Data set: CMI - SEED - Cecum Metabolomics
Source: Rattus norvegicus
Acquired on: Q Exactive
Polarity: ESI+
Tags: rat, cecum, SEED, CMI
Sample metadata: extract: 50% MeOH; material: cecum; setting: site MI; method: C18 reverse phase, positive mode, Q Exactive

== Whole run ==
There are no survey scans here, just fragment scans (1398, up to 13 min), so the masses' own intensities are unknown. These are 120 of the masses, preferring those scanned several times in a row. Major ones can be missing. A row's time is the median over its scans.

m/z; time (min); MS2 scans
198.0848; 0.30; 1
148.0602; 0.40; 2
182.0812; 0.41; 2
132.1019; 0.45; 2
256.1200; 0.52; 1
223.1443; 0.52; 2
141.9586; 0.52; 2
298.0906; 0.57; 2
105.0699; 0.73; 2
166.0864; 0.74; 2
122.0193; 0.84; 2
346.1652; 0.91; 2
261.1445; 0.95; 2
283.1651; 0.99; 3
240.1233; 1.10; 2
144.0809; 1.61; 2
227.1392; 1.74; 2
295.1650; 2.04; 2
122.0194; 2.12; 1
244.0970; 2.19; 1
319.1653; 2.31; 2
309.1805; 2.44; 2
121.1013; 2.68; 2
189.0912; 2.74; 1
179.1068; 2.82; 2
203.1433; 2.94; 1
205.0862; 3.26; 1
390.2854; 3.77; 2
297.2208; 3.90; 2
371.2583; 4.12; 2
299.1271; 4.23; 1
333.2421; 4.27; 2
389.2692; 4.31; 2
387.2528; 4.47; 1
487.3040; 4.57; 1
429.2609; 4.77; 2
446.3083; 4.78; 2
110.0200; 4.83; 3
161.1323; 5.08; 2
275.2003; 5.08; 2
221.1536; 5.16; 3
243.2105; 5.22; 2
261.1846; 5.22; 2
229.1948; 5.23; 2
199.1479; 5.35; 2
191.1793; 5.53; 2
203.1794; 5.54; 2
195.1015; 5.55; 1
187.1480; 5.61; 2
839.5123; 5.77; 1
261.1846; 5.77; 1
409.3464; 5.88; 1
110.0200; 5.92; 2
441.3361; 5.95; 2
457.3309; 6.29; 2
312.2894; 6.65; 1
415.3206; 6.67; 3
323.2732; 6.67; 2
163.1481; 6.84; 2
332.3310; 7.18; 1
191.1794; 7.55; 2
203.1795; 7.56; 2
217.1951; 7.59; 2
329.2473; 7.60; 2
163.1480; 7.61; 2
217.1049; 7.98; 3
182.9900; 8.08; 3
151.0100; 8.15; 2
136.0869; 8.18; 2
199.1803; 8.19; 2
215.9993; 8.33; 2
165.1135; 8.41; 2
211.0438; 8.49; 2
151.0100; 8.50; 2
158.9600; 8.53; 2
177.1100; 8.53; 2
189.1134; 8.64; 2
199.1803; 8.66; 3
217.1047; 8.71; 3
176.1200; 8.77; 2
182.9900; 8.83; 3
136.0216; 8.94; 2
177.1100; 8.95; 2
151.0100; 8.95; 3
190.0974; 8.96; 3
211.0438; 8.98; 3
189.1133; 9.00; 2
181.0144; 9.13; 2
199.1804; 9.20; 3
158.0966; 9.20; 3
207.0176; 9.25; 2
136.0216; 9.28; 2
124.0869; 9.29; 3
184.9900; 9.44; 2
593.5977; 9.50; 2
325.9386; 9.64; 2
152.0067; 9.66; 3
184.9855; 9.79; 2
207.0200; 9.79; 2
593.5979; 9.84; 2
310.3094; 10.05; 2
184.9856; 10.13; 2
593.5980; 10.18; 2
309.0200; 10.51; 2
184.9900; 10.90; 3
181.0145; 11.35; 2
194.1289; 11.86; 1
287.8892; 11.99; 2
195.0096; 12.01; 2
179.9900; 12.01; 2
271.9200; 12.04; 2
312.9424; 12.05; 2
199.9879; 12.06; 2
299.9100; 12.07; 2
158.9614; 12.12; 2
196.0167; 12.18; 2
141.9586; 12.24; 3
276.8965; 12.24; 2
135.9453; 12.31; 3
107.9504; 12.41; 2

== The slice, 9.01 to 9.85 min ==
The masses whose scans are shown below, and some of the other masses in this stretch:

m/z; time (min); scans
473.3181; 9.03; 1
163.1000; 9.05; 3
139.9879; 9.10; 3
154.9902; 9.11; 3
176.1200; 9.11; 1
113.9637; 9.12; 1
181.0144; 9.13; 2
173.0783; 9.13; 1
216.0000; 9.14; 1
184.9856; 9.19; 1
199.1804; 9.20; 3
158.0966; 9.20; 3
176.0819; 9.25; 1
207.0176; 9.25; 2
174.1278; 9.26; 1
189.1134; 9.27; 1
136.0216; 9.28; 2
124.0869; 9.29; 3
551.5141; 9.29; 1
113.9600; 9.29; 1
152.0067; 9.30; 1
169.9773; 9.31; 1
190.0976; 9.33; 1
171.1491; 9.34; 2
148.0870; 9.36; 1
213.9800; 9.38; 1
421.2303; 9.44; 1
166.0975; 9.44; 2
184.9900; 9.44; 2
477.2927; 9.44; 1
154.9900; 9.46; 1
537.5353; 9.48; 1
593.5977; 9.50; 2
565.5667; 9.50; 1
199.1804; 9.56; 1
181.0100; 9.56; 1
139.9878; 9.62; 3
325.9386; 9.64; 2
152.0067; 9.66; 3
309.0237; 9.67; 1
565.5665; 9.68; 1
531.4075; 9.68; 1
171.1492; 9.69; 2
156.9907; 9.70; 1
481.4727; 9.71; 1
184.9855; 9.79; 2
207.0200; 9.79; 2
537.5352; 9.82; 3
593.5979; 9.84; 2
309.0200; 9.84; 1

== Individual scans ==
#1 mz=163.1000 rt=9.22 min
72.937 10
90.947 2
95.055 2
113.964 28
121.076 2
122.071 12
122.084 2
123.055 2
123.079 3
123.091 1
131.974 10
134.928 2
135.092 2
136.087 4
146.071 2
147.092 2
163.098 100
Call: Fragments with one fitting formula: 135.092 C8H11N2+. Formula: undetermined. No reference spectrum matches.

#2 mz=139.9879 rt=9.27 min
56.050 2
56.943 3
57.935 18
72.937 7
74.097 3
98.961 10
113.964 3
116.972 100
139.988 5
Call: Likely nickel adduct ion: NiC4H6N2+.

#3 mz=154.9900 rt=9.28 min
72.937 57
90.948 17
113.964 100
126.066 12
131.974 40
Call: Reads as inorganic or metal-containing ion.

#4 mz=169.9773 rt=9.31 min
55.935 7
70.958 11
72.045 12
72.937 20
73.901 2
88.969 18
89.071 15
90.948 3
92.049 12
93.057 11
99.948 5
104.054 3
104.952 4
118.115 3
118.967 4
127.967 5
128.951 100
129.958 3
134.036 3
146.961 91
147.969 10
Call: Reads as inorganic or metal-containing ion.

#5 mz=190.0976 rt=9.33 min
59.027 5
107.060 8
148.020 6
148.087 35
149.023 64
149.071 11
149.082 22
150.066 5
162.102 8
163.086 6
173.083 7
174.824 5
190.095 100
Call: Losses from the precursor: CO to 162.102, C2H2O to 148.087. Fragments with one fitting formula: 162.102 C9H12N3+, 150.066 C7H8N3O+, 149.082 C7H9N4+, 148.087 C8H10N3+, 107.060 C6H7N2+. Formula: undetermined. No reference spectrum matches.

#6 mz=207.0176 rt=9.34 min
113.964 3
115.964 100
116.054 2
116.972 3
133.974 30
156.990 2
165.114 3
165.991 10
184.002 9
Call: Reads as inorganic or metal-containing ion. This scan alone may not settle the call.

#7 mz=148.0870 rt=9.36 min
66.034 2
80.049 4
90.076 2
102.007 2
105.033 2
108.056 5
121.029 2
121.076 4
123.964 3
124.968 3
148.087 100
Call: Ion C8H10N3+, likely [M+H]+ of C8H9N3; structure open.
Assigned peaks:
  m/z 66.034 C4H4N+ (C4H6N2 lost)
  m/z 80.049 C5H6N+ (C3H4N2 lost)
  m/z 108.056 C5H6N3+ (C3H4 lost)
  m/z 121.076 C7H9N2+ (HCN lost)
  m/z 148.087 precursor
Structure candidates for C8H9N3 [M+H]+, most likely first:
  5,7-dimethylpyrazolo[1,5-a]pyrimidine, Cc1cc(C)n2nccc2n1, p=0.21
  not listed, p=0.79

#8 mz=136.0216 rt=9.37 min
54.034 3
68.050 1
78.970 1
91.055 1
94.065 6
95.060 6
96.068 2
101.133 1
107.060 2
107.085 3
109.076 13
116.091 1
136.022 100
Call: Formula: undetermined. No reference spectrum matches.

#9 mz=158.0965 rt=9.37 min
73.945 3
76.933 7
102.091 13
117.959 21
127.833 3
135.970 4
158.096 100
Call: Reads as inorganic or metal-containing ion. This scan alone may not settle the call.

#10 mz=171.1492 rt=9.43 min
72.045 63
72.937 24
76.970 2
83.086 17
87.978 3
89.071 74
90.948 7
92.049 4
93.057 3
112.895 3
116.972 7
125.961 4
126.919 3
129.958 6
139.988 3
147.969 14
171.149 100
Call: Tentatively 3-Cyclohexyl-1,1-dimethylurea, CN(C)C(=O)NC1CCCCC1 (C9H18N2O, [M+H]+).
Assigned peaks:
  m/z 72.045 C3H6NO+ (C6H13N lost)
  m/z 83.086 C6H11+ (C3H8N2O lost)
  m/z 89.071 C3H9N2O+ (C6H10 lost)
  m/z 92.049 C6H6N+
  m/z 171.149 precursor
Structure candidates for C9H18N2O [M+H]+, most likely first:
  3-Cyclohexyl-1,1-dimethylurea, CN(C)C(=O)NC1CCCCC1, p=0.58
  not listed, p=0.42

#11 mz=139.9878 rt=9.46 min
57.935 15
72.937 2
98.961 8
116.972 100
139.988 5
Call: Reads as inorganic or metal-containing ion.

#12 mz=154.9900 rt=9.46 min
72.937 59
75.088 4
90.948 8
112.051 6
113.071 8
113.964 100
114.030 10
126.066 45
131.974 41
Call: Reads as inorganic or metal-containing ion.

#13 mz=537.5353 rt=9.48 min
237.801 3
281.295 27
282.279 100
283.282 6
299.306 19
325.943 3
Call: Tentatively N-[2-(hexadecanoylamino)ethyl]hexadecanamide, CCCCCCCCCCCCCCCC(=O)NCCNC(=O)CCCCCCCCCCCCCCC or a related isomer (C34H68N2O2, [M+H]+). Class: Fatty Acyls.
Assigned peaks:
  m/z 281.295 C18H37N2+
  m/z 282.279 C18H36NO+
  m/z 299.306 C18H39N2O+

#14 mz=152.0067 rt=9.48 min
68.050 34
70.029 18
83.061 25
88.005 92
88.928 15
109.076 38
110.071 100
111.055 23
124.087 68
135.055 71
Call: Formula: undetermined. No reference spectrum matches.

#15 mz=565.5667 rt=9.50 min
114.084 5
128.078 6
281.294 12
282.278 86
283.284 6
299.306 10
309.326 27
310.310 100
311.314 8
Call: [M+H]+ of C36H72N2O2; probably N-[2-(hexadecanoylamino)ethyl]octadecanamide, CCCCCCCCCCCCCCCCCC(=O)NCCNC(=O)CCCCCCCCCCCCCCC or a near isomer. Class: Fatty Acyls.
Assigned peaks:
  m/z 281.294 C18H37N2+
  m/z 282.278 C18H36NO+
  m/z 299.306 C18H39N2O+
  m/z 309.326 C20H41N2+
  m/z 310.310 C20H40NO+

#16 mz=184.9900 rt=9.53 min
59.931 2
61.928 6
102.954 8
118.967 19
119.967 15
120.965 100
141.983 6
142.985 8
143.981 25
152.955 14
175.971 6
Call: Reads as inorganic or metal-containing ion.

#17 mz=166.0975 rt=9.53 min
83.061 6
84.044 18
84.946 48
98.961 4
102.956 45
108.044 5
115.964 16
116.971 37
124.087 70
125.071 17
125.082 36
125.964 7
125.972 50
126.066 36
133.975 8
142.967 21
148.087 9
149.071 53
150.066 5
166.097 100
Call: Ion formula C8H12N3O+; adduct and structure open.

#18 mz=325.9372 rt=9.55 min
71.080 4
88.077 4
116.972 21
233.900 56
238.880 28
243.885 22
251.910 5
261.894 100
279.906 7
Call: Reads as inorganic or metal-containing ion.

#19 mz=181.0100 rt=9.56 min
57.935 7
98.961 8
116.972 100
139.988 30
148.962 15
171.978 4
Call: Reads as inorganic or metal-containing ion.

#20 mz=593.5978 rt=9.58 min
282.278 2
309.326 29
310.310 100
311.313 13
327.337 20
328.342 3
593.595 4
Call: [M+H]+ of C38H76N2O2; probably CCCCCCCCCCCCCCCCCC(=O)NCCNC(=O)CCCCCCCCCCCCCCCCC or a near isomer. Class: Fatty Acyls.
Assigned peaks:
  m/z 309.326 C20H41N2+
  m/z 310.310 C20H40NO+
  m/z 327.337 C20H43N2O+
  m/z 593.595 precursor

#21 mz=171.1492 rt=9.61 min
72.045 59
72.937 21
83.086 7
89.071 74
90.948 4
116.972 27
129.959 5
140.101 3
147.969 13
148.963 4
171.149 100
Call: Tentatively 3-Cyclohexyl-1,1-dimethylurea, CN(C)C(=O)NC1CCCCC1 (C9H18N2O, [M+H]+).
Assigned peaks:
  m/z 72.045 C3H6NO+ (C6H13N lost)
  m/z 83.086 C6H11+ (C3H8N2O lost)
  m/z 89.071 C3H9N2O+ (C6H10 lost)
  m/z 171.149 precursor
Structure candidates for C9H18N2O [M+H]+, most likely first:
  3-Cyclohexyl-1,1-dimethylurea, CN(C)C(=O)NC1CCCCC1, p=0.58
  not listed, p=0.42

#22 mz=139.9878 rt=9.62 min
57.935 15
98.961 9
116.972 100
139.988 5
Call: Reads as inorganic or metal-containing ion.

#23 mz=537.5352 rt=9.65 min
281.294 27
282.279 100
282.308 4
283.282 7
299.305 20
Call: Tentatively N-[2-(hexadecanoylamino)ethyl]hexadecanamide, CCCCCCCCCCCCCCCC(=O)NCCNC(=O)CCCCCCCCCCCCCCC or a related isomer (C34H68N2O2, [M+H]+). Class: Fatty Acyls.
Assigned peaks:
  m/z 281.294 C18H37N2+
  m/z 282.279 C18H36NO+
  m/z 299.305 C18H39N2O+

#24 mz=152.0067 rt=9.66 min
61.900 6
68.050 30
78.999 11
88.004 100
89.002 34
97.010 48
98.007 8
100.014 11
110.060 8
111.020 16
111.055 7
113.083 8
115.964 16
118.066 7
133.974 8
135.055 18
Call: Formula: undetermined. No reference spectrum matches.

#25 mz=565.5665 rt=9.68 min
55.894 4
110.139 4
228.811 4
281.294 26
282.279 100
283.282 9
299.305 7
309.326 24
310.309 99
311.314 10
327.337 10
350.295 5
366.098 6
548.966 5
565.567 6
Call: [M+H]+ of C36H72N2O2; probably N-[2-(hexadecanoylamino)ethyl]octadecanamide, CCCCCCCCCCCCCCCCCC(=O)NCCNC(=O)CCCCCCCCCCCCCCC or a near isomer. Class: Fatty Acyls.
Assigned peaks:
  m/z 281.294 C18H37N2+
  m/z 282.279 C18H36NO+
  m/z 299.305 C18H39N2O+
  m/z 309.326 C20H41N2+
  m/z 327.337 C20H43N2O+
  m/z 565.567 precursor

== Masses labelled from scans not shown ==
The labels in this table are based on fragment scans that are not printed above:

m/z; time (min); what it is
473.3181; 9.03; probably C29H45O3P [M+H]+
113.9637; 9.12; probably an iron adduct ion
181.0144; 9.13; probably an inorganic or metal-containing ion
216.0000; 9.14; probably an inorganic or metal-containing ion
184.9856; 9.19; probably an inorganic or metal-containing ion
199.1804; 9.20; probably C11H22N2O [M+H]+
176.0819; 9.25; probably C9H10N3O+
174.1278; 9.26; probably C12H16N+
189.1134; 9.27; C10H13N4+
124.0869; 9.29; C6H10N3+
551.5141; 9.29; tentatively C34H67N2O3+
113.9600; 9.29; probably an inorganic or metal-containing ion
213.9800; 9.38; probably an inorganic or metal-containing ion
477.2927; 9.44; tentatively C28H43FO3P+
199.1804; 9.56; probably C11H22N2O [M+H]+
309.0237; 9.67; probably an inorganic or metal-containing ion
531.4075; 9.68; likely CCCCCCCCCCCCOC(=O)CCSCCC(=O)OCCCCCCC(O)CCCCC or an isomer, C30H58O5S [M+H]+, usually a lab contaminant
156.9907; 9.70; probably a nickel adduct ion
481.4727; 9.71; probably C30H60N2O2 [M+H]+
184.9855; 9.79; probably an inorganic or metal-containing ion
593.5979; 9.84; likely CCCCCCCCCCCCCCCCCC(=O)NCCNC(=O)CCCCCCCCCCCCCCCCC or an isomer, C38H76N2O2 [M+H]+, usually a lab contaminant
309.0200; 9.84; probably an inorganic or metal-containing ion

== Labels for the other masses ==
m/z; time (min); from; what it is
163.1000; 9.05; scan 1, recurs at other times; unknown (perhaps background, or a peak's tail)
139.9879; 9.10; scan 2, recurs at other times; probably a nickel adduct ion (perhaps background, or a peak's tail)
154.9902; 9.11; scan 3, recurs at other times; probably an inorganic or metal-containing ion (perhaps background, or a peak's tail)
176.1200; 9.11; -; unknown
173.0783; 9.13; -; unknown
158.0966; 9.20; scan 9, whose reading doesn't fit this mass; unknown
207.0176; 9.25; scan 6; probably an inorganic or metal-containing ion
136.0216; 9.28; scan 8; unknown
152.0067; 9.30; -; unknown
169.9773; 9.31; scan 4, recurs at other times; probably an inorganic or metal-containing ion (perhaps background, or a peak's tail)
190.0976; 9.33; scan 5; unknown
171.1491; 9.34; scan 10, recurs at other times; tentatively 3-Cyclohexyl-1,1-dimethylurea, C9H18N2O [M+H]+ (perhaps background, or a peak's tail)
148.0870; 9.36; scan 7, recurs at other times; probably C8H9N3 [M+H]+ (perhaps background, or a peak's tail)
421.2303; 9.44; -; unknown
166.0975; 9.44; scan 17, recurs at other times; probably C8H12N3O+ (perhaps background, or a peak's tail)
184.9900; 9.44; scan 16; probably an inorganic or metal-containing ion
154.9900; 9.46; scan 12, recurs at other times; probably an inorganic or metal-containing ion (perhaps background, or a peak's tail)
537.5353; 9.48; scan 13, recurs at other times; tentatively N-[2-(hexadecanoylamino)ethyl]hexadecanamide or an isomer, C34H68N2O2 [M+H]+, usually a lab contaminant (perhaps background, or a peak's tail)
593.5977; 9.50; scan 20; likely CCCCCCCCCCCCCCCCCC(=O)NCCNC(=O)CCCCCCCCCCCCCCCCC or an isomer, C38H76N2O2 [M+H]+, usually a lab contaminant
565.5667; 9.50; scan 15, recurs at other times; likely N-[2-(hexadecanoylamino)ethyl]octadecanamide or an isomer, C36H72N2O2 [M+H]+, usually a lab contaminant (perhaps background, or a peak's tail)
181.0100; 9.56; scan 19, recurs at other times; probably an inorganic or metal-containing ion (perhaps background, or a peak's tail)
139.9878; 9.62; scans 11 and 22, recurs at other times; probably an inorganic or metal-containing ion (perhaps background, or a peak's tail)
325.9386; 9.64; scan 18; probably an inorganic or metal-containing ion
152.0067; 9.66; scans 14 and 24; unknown
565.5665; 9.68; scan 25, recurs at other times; likely N-[2-(hexadecanoylamino)ethyl]octadecanamide or an isomer, C36H72N2O2 [M+H]+, usually a lab contaminant (perhaps background, or a peak's tail)
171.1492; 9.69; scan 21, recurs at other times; tentatively 3-Cyclohexyl-1,1-dimethylurea, C9H18N2O [M+H]+ (perhaps background, or a peak's tail)
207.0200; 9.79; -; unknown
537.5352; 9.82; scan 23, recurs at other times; tentatively N-[2-(hexadecanoylamino)ethyl]hexadecanamide or an isomer, C34H68N2O2 [M+H]+, usually a lab contaminant (perhaps background, or a peak's tail)